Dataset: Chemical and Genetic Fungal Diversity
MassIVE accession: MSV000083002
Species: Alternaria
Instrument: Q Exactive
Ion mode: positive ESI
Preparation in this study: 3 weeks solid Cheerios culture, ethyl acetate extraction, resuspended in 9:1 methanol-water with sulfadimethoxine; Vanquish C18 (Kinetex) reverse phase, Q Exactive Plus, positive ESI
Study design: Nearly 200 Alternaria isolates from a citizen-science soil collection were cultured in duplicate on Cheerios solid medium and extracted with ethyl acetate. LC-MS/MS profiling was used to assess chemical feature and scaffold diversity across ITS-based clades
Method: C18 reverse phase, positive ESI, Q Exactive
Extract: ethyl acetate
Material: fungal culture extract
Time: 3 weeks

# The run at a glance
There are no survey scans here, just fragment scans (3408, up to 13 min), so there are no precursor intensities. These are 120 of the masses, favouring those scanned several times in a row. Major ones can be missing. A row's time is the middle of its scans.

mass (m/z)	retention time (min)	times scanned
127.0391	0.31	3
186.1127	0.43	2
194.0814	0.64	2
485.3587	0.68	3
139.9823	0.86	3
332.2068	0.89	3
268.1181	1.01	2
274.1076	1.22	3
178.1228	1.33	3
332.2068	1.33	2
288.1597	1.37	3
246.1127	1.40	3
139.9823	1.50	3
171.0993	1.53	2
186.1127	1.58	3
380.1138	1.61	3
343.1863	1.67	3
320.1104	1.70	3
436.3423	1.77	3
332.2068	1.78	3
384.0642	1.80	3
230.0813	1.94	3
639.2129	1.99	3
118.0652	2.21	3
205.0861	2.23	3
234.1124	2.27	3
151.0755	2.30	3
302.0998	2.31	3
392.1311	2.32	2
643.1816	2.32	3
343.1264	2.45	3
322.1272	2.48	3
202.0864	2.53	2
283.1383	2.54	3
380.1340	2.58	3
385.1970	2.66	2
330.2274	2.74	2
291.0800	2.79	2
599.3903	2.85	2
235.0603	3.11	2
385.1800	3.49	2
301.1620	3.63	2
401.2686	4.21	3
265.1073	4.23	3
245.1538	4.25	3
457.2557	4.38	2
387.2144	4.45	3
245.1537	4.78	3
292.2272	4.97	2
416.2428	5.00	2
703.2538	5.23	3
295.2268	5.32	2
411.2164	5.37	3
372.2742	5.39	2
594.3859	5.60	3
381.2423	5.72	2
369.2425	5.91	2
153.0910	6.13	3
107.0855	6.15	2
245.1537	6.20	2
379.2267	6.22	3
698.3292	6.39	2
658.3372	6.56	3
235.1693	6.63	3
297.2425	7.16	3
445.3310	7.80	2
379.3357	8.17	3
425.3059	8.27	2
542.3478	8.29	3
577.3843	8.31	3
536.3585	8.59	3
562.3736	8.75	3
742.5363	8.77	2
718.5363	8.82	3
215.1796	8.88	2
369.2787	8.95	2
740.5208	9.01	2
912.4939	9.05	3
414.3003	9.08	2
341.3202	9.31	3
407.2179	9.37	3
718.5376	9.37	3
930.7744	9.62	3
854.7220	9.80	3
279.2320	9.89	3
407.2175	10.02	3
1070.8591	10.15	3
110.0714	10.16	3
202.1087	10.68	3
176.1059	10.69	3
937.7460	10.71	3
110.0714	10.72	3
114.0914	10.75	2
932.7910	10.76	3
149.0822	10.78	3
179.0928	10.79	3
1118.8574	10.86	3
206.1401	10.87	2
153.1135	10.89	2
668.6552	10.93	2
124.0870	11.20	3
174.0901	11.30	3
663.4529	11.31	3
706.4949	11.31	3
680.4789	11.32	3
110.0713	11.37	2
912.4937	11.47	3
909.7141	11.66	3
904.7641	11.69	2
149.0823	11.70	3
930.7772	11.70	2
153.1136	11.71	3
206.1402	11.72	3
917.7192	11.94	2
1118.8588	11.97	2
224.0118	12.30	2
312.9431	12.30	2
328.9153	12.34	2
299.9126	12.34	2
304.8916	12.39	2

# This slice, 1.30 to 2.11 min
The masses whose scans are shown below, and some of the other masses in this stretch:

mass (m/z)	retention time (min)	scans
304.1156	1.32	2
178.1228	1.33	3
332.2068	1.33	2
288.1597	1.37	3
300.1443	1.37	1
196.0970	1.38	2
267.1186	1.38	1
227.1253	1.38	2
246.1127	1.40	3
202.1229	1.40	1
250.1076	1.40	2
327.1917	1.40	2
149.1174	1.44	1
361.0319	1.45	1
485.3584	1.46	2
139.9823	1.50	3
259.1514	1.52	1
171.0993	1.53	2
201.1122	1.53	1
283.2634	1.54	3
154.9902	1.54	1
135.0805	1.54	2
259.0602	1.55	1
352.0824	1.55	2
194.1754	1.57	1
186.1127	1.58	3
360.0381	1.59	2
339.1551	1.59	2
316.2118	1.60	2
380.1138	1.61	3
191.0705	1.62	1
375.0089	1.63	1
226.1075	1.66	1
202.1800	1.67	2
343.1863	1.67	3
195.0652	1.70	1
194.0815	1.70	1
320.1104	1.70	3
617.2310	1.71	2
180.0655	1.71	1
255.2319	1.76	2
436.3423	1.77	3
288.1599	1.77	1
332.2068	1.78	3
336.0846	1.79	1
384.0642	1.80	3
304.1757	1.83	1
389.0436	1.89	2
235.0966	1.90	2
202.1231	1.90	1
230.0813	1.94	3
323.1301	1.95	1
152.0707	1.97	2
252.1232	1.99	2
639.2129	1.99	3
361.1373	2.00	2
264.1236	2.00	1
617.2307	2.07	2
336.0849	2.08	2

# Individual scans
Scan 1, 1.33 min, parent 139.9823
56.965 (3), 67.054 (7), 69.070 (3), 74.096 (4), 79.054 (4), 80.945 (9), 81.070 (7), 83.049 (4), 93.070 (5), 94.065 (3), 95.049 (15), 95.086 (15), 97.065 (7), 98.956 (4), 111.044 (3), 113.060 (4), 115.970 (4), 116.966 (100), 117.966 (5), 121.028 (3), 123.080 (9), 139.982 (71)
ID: Formula: undetermined. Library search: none.

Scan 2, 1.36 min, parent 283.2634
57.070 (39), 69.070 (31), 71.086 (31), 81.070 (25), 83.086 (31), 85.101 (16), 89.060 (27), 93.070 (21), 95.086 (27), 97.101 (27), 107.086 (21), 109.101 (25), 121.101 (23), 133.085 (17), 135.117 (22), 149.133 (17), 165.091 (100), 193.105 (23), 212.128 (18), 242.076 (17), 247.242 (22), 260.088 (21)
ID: C18H35O2+; most likely C18H34O2 as [M+H]+. No structure assigned. Estimated probability 0.85.
Peak assignments:
m/z 57.070 C4H9+
m/z 69.070 C5H9+
m/z 71.086 C5H11+
m/z 81.070 C6H9+
m/z 83.086 C6H11+
m/z 85.101 C6H13+ (C12H22O2 lost)
m/z 93.070 C7H9+
m/z 95.086 C7H11+ (C11H24O2 lost)
m/z 97.101 C7H13+ (C11H22O2 lost)
m/z 107.086 C8H11+
m/z 109.101 C8H13+ (C10H22O2 lost)
m/z 121.101 C9H13+
m/z 135.117 C10H15+
m/z 149.133 C11H17+
m/z 247.242 C18H31+ (2 H2O lost)

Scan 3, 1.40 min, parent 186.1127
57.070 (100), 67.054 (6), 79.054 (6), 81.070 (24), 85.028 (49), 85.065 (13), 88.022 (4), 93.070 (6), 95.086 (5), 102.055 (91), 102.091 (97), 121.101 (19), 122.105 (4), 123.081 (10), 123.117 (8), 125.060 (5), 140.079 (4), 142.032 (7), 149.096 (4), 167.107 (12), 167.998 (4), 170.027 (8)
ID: C9H16NO3+; most likely C9H15NO3 as [M+H]+. No structure assigned. Estimated probability 0.83.
Ranked candidates for C9H15NO3 [M+H]+:
CC(=O)CC(=O)NC(=O)CC(C)C (in silico) 0.07
2-methyl-N-(3-oxobutanoyl)butanamide, CCC(C)C(=O)NC(=O)CC(C)=O 0.06
N-(3-oxobutanoyl)pentanamide, CCCCC(=O)NC(=O)CC(C)=O 0.04
something else 0.83
Peak assignments:
m/z 57.070 C4H9+ (C5H7NO3 lost)
m/z 67.054 C5H7+ (C4H9NO3 lost)
m/z 79.054 C6H7+ (C3H9NO3 lost)
m/z 81.070 C6H9+ (C3H7NO3 lost)
m/z 85.028 C4H5O2+ (C5H11NO lost)
m/z 85.065 C5H9O+ (C4H7NO2 lost)
m/z 93.070 C7H9+ (C2H7NO3 lost)
m/z 95.086 C7H11+ (C2H5NO3 lost)
m/z 102.055 C4H8NO2+ (C5H8O lost)
m/z 102.091 C5H12NO+ (C4H4O2 lost)
m/z 123.081 C8H11O+ (CH5NO2 lost)
m/z 125.060 C7H9O2+ (C2H7NO lost)

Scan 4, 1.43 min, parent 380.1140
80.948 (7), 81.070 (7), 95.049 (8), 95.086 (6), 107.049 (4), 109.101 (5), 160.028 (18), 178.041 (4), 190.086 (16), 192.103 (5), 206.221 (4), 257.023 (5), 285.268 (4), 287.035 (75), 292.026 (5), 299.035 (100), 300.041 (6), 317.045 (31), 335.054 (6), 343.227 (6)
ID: Small ions: 109.101 C8H13+, 95.086 C7H11+, 95.049 C6H7O+, 81.070 C6H9+. Candidate ion formulas, none certain: C21H18NO6+, score 0.10. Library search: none.

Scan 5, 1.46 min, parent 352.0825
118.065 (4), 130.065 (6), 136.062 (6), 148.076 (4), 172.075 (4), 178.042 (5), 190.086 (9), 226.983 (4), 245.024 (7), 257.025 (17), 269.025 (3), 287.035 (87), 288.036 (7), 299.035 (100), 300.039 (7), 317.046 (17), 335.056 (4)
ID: [M+NH4]+ of C13H16Cl2N2O4; best candidate, uncertain: CC(=O)Nc1ccc(C(O)C(CO)NC(=O)C(Cl)Cl)cc1. Estimated probability 0.67. Likely class: Benzene and substituted derivatives.
Ranked candidates for C13H16Cl2N2O4 [M+NH4]+:
CC(=O)Nc1ccc(C(O)C(CO)NC(=O)C(Cl)Cl)cc1 0.67
CC(=O)Nc1cccc(C(O)C(CO)NC(=O)C(Cl)Cl)c1 (in silico) 0.03
something else 0.30
Peak assignments:
m/z 130.065 C9H8N+
m/z 178.042 C10H9ClN+
m/z 190.086 C11H12NO2+
m/z 245.024 C10H11Cl2N2O+ (C3H9NO3 lost)
m/z 257.025 C11H11Cl2N2O+
m/z 287.035 C12H13Cl2N2O2+
m/z 299.035 C13H13Cl2N2O2+ (2 H2O + NH3 lost)
m/z 317.046 C13H15Cl2N2O3+ (H2O + NH3 lost)

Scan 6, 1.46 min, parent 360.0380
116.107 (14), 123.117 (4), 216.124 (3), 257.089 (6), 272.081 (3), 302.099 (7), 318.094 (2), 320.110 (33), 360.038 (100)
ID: Small ions: 123.117 C9H15+, 116.107 C6H14NO+. Formula: undetermined. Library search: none.

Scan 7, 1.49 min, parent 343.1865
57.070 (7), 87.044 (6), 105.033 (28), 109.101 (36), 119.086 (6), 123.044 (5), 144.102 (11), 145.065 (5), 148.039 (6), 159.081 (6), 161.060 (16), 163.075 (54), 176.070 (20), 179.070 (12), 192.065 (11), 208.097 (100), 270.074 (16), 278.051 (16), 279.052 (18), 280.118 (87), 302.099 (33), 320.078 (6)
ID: C16H27N2O6+; most likely C16H23NO6 as [M+NH4]+. No structure assigned. A better scan would help confirm this. Estimated probability 0.84.
Peak assignments:
m/z 57.070 C4H9+
m/z 87.044 C4H7O2+
m/z 105.033 C7H5O+
m/z 109.101 C8H13+
m/z 119.086 C9H11+
m/z 123.044 C7H7O2+
m/z 144.102 C7H14NO2+ (C9H13NO4 lost)
m/z 145.065 C10H9O+
m/z 148.039 C8H6NO2+
m/z 159.081 C11H11O+
m/z 161.060 C10H9O2+
m/z 163.075 C10H11O2+ (C6H16N2O4 lost)
m/z 176.070 C10H10NO2+
m/z 179.070 C10H11O3+ (C6H16N2O3 lost)
m/z 208.097 C11H14NO3+ (C5H13NO3 lost)
m/z 280.118 C14H18NO5+

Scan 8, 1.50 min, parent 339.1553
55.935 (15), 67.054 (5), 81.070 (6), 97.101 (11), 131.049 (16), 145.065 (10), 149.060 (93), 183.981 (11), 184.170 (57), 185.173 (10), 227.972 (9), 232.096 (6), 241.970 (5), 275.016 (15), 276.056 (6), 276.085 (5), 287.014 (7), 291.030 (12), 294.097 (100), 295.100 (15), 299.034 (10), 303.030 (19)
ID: Tentative composition C16H23N2O6+. Estimated probability 0.63.
Peak assignments:
m/z 67.054 C5H7+
m/z 81.070 C6H9+
m/z 97.101 C7H13+
m/z 131.049 C9H7O+
m/z 145.065 C10H9O+ (C6H14N2O5 lost)
m/z 149.060 C9H9O2+ (C7H14N2O4 lost)
m/z 232.096 C13H14NO3+ (C3H9NO3 lost)
m/z 294.097 C14H16NO6+ (C2H7N lost)

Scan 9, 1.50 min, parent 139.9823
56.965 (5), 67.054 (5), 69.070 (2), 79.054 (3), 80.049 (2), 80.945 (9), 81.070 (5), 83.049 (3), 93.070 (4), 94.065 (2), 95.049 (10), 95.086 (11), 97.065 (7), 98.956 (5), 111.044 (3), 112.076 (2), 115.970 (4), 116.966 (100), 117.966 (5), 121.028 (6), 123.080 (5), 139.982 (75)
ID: Formula: undetermined. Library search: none.

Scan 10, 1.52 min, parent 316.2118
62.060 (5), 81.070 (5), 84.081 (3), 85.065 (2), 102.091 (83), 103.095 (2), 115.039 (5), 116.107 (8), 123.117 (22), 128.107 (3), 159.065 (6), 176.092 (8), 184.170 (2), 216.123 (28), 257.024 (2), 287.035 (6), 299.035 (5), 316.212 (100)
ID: [M+H]+ of C16H29NO5; a weak lead is COC(=O)CCC(=O)OCCN1C(C)(C)CC(O)CC1(C)C or something close to it. Estimated probability 0.52.
Ranked candidates for C16H29NO5 [M+H]+:
COC(=O)CCC(=O)OCCN1C(C)(C)CC(O)CC1(C)C 0.16
C=C(CC(=O)OC)OOCCN1C(C)(C)CC(O)CC1(C)C 0.06
COC(=O)CCC(=O)OCCN1C(C)(C)CCC(O)C1(C)C 0.05
COC(=O)CCC(=O)OC1CC(C)(C)N(CCO)C(C)(C)C1 (in silico) 0.03
something else 0.70
Peak assignments:
m/z 62.060 C2H8NO+
m/z 81.070 C6H9+
m/z 102.091 C5H12NO+
m/z 115.039 C5H7O3+
m/z 116.107 C6H14NO+
m/z 123.117 C9H15+ (C7H15NO5 lost)
m/z 128.107 C7H14NO+ (C9H16O4 lost)
m/z 159.065 C7H11O4+ (C9H19NO lost)
m/z 176.092 C7H14NO4+ (C9H16O lost)
m/z 216.123 C10H18NO4+ (C6H12O lost)
m/z 316.212 C16H30NO5+ precursor

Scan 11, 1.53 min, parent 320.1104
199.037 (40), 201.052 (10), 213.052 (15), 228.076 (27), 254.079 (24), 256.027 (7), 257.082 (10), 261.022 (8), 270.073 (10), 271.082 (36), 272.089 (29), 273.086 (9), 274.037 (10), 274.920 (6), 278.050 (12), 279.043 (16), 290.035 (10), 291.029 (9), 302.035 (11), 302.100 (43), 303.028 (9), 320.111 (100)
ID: Tentative composition C14H19NNaO6+. Estimated probability 0.82.
Peak assignments:
m/z 199.037 C10H8NaO3+ (C4H11NO3 lost)
m/z 201.052 C10H10NaO3+ (C4H9NO3 lost)
m/z 213.052 C11H10NaO3+ (C3H9NO3 lost)
m/z 228.076 C12H13NaO3+•
m/z 272.089 C13H15NNaO4+ (CH4O2 lost)
m/z 302.100 C14H17NNaO5+ (H2O lost)
m/z 320.111 C14H19NNaO6+ precursor

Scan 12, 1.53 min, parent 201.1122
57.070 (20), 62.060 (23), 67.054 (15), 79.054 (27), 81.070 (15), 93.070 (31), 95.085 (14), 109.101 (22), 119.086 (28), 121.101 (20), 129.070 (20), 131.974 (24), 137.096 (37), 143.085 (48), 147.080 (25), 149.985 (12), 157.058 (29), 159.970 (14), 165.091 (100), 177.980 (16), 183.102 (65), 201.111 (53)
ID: C10H17O4+; most likely C10H16O4 as [M+H]+. No structure assigned. Estimated probability 0.74.
Peak assignments:
m/z 57.070 C4H9+ (C6H8O4 lost)
m/z 67.054 C5H7+ (C5H10O4 lost)
m/z 79.054 C6H7+ (C4H10O4 lost)
m/z 81.070 C6H9+ (C4H8O4 lost)
m/z 93.070 C7H9+ (C3H8O4 lost)
m/z 95.085 C7H11+ (C3H6O4 lost)
m/z 109.101 C8H13+ (C2H4O4 lost)
m/z 119.086 C9H11+
m/z 121.101 C9H13+ (CH4O4 lost)
m/z 129.070 C10H9+
m/z 137.096 C9H13O+ (CH2O2 + H2O lost)
m/z 147.080 C10H11O+ (3 H2O lost)
m/z 165.091 C10H13O2+ (2 H2O lost)
m/z 183.102 C10H15O3+ (H2O lost)
m/z 201.111 C10H17O4+ precursor

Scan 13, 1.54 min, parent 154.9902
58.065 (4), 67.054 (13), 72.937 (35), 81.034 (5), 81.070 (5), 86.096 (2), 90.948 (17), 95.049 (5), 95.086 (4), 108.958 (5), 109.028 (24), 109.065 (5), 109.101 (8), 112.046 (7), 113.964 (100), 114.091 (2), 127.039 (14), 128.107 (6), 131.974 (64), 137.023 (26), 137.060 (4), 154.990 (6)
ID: Likely iron adduct ion: FeC4H7N2O+. Estimated probability 0.93.

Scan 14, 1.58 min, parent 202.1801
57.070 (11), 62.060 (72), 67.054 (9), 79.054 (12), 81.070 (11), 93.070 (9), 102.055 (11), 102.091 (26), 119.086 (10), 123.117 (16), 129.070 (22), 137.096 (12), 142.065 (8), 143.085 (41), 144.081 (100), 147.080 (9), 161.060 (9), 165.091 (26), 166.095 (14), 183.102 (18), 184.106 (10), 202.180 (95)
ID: Composition C11H24NO2+; not identified further. A better scan would help confirm this.

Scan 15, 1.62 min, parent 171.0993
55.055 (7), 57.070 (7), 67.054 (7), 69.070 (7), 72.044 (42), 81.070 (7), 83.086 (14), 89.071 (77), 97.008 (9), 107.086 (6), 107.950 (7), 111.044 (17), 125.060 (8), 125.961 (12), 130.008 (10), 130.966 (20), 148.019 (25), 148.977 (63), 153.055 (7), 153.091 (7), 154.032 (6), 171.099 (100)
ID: Small ions: 125.060 C7H9O2+, 111.044 C6H7O2+, 57.070 C4H9+. Formula: undetermined. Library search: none.

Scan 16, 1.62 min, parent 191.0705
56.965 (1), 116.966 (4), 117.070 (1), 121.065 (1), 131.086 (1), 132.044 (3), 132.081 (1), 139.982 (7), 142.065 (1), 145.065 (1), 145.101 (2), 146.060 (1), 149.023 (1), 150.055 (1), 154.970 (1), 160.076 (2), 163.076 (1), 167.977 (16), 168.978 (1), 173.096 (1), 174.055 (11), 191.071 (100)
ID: Tentative composition C11H11O3+. A better scan would help confirm this.

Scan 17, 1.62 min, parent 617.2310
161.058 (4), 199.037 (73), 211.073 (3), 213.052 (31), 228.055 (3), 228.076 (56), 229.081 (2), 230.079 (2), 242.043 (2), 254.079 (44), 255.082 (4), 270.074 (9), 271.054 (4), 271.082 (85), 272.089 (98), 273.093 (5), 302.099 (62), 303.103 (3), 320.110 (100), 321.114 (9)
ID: Tentative composition C28H38N2NaO12+. Estimated probability 0.64.
Peak assignments:
m/z 199.037 C10H8NaO3+
m/z 213.052 C11H10NaO3+
m/z 228.076 C12H13NaO3+•
m/z 254.079 C13H13NNaO3+
m/z 270.074 C13H13NNaO4+
m/z 271.082 C12H15O7+
m/z 272.089 C13H15NNaO4+
m/z 302.099 C14H17NNaO5+
m/z 320.110 C14H19NNaO6+

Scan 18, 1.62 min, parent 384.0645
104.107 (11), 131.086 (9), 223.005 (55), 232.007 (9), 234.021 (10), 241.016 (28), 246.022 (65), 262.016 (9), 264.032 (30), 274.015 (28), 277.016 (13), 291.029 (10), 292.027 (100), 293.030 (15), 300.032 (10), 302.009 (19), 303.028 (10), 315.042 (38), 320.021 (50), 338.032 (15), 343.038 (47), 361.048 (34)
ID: Small ions: 131.086 C10H11+, 104.107 C5H14NO+. Formula: undetermined. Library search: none.

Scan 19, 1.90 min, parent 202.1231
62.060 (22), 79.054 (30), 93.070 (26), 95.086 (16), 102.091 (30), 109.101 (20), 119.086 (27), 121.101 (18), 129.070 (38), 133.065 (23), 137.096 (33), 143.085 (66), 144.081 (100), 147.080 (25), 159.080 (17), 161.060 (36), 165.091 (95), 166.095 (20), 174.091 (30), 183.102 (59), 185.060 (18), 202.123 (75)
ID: Tentative composition C13H16NO+. Estimated probability 0.78.
Peak assignments:
m/z 62.060 C2H8NO+ (C11H8 lost)
m/z 79.054 C6H7+ (C7H9NO lost)
m/z 93.070 C7H9+ (C6H7NO lost)
m/z 95.086 C7H11+ (C6H5NO lost)
m/z 102.091 C5H12NO+ (C8H4 lost)
m/z 109.101 C8H13+ (C5H3NO lost)
m/z 119.086 C9H11+ (C4H5NO lost)
m/z 121.101 C9H13+ (C4H3NO lost)
m/z 129.070 C10H9+ (C3H7NO lost)
m/z 133.065 C9H9O+ (C4H7N lost)
m/z 137.096 C9H13O+ (C4H3N lost)
m/z 143.085 C11H11+ (C2H5NO lost)
m/z 144.081 C10H10N+ (C3H6O lost)
m/z 147.080 C10H11O+ (C3H5N lost)
m/z 159.080 C11H11O+ (C2H5N lost)
m/z 174.091 C11H12NO+ (C2H4 lost)
m/z 202.123 C13H16NO+ precursor

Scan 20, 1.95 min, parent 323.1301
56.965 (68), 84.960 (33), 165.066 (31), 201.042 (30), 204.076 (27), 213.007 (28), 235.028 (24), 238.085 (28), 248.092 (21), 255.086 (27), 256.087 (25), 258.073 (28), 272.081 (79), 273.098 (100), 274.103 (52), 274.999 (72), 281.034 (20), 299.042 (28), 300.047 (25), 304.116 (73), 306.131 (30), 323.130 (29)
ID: Formula: undetermined. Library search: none.

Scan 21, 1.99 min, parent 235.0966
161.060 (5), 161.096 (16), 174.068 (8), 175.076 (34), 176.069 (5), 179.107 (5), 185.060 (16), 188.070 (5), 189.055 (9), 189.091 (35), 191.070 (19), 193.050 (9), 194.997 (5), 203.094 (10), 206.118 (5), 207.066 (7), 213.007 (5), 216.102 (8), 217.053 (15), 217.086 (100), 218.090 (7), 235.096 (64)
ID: C13H15O4+; most likely C13H14O4 as [M+H]+. No structure assigned. Estimated probability 0.81.
Peak assignments:
m/z 161.060 C10H9O2+ (C3H6O2 lost)
m/z 161.096 C11H13O+ (C2H2O3 lost)
m/z 175.076 C11H11O2+ (C2H4O2 lost)
m/z 179.107 C11H15O2+ (C2O2 lost)
m/z 185.060 C12H9O2+
m/z 189.055 C11H9O3+ (C2H6O lost)
m/z 189.091 C12H13O2+ (CH2O2 lost)
m/z 191.070 C11H11O3+ (C2H4O lost)
m/z 193.050 C10H9O4+ (C3H6 lost)
m/z 207.066 C11H11O4+ (C2H4 lost)
m/z 217.086 C13H13O3+ (H2O lost)
m/z 235.096 C13H15O4+ precursor

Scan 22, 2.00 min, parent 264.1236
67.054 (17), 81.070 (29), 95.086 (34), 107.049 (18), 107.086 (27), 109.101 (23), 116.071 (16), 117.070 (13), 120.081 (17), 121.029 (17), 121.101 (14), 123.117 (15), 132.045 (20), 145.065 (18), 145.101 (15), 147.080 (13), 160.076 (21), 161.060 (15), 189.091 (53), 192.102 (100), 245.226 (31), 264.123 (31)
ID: Composition C14H18NO4+; not identified further. Estimated probability 0.99.
Peak assignments:
m/z 67.054 C5H7+ (C9H11NO4 lost)
m/z 81.070 C6H9+ (C8H9NO4 lost)
m/z 95.086 C7H11+ (C7H7NO4 lost)
m/z 107.049 C7H7O+ (C7H11NO3 lost)
m/z 107.086 C8H11+ (C6H7NO4 lost)
m/z 109.101 C8H13+ (C6H5NO4 lost)
m/z 116.071 C5H10NO2+ (C9H8O2 lost)
m/z 117.070 C9H9+ (C5H9NO4 lost)
m/z 120.081 C8H10N+ (C6H8O4 lost)
m/z 121.029 C7H5O2+ (C7H13NO2 lost)
m/z 121.101 C9H13+ (C5H5NO4 lost)
m/z 123.117 C9H15+ (C5H3NO4 lost)
m/z 132.045 C8H6NO+ (C6H12O3 lost)
m/z 145.065 C10H9O+ (C4H9NO3 lost)
m/z 145.101 C11H13+ (C3H5NO4 lost)
m/z 147.080 C10H11O+ (C4H7NO3 lost)
m/z 160.076 C10H10NO+ (C4H8O3 lost)
m/z 161.060 C10H9O2+ (C4H9NO2 lost)
m/z 189.091 C12H13O2+ (C2H5NO2 lost)
m/z 192.102 C11H14NO2+ (C3H4O2 lost)
m/z 264.123 C14H18NO4+ precursor

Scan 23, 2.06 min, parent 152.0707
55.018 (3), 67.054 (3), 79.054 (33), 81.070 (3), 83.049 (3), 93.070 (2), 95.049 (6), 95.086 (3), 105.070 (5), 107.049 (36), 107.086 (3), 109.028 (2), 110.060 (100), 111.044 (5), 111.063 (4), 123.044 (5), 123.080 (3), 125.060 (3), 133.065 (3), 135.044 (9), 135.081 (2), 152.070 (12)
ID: Composition C8H10NO2+; not identified further. Estimated probability 1.00.
Peak assignments:
m/z 79.054 C6H7+ (C2H3NO2 lost)
m/z 95.049 C6H7O+ (C2H3NO lost)
m/z 107.049 C7H7O+ (CH3NO lost)
m/z 110.060 C6H8NO+ (C2H2O lost)
m/z 111.044 C6H7O2+ (C2H3N lost)
m/z 123.044 C7H7O2+ (CH3N lost)
m/z 135.044 C8H7O2+ (NH3 lost)
m/z 152.070 C8H10NO2+ precursor

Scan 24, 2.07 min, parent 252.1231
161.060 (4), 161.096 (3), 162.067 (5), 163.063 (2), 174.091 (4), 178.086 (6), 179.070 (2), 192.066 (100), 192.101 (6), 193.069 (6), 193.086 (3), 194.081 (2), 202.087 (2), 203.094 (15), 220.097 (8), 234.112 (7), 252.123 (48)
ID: Composition C13H18NO4+; not identified further. Estimated probability 0.99.
Peak assignments:
m/z 178.086 C10H12NO2+ (C3H6O2 lost)
m/z 192.066 C10H10NO3+ (C3H8O lost)
m/z 192.101 C11H14NO2+ (C2H4O2 lost)
m/z 203.094 C12H13NO2+•
m/z 220.097 C12H14NO3+ (CH4O lost)
m/z 234.112 C13H16NO3+ (H2O lost)
m/z 252.123 C13H18NO4+ precursor

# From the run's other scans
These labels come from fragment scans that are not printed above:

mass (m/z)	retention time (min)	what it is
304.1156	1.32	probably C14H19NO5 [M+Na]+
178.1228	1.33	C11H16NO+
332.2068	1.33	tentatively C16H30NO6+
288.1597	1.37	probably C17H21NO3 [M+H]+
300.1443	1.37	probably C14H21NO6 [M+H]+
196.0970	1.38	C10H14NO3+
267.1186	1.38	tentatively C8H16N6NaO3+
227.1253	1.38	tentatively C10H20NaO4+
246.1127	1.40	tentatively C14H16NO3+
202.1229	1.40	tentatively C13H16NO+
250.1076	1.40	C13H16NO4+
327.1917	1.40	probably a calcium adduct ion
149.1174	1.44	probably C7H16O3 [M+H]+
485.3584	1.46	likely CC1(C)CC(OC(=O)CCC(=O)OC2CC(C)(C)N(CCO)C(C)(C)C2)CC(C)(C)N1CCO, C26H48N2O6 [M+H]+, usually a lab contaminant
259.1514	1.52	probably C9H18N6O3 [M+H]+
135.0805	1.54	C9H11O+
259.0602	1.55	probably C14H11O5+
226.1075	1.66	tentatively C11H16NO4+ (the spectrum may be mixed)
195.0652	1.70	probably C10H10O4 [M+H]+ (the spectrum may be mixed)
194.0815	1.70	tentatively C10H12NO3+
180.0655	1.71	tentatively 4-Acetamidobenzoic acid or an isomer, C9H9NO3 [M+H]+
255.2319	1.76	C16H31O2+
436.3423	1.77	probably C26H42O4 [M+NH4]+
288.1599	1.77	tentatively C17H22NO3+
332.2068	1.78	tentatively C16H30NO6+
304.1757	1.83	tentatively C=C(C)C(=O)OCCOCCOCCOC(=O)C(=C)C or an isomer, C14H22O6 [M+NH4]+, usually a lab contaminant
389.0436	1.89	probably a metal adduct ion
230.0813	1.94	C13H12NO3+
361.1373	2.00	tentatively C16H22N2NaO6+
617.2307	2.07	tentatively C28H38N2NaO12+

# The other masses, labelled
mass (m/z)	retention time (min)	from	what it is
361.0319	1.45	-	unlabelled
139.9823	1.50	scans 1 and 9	unlabelled
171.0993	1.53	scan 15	unlabelled
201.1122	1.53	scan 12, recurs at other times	probably C10H16O4 [M+H]+ (perhaps background, or a peak's tail)
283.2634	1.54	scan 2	probably C18H34O2 [M+H]+
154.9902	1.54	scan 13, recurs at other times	probably an iron adduct ion (perhaps background, or a peak's tail)
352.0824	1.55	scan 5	tentatively CC(=O)Nc1ccc(C(O)C(CO)NC(=O)C(Cl)Cl)cc1, C13H16Cl2N2O4 [M+NH4]+
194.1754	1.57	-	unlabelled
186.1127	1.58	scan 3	probably C9H15NO3 [M+H]+
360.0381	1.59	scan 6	unlabelled
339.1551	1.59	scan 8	tentatively C16H23N2O6+
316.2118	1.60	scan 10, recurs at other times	tentatively COC(=O)CCC(=O)OCCN1C(C)(C)CC(O)CC1(C)C or an isomer, C16H29NO5 [M+H]+, usually a lab contaminant (perhaps background, or a peak's tail)
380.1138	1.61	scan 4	unlabelled
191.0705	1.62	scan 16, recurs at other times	tentatively C11H11O3+ (perhaps background, or a peak's tail)
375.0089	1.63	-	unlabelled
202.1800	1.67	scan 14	probably C11H24NO2+
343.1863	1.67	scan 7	probably C16H23NO6 [M+NH4]+
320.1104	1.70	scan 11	tentatively C14H19NNaO6+
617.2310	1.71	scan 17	tentatively C28H38N2NaO12+
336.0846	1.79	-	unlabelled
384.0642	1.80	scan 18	unlabelled
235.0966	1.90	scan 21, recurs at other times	probably C13H14O4 [M+H]+ (perhaps background, or a peak's tail)
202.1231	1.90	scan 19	tentatively C13H16NO+
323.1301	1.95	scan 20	unlabelled
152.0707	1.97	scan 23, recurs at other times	C8H10NO2+ (perhaps background, or a peak's tail)
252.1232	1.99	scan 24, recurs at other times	C13H18NO4+ (perhaps background, or a peak's tail)
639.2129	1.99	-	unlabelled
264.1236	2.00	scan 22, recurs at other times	C14H18NO4+ (perhaps background, or a peak's tail)
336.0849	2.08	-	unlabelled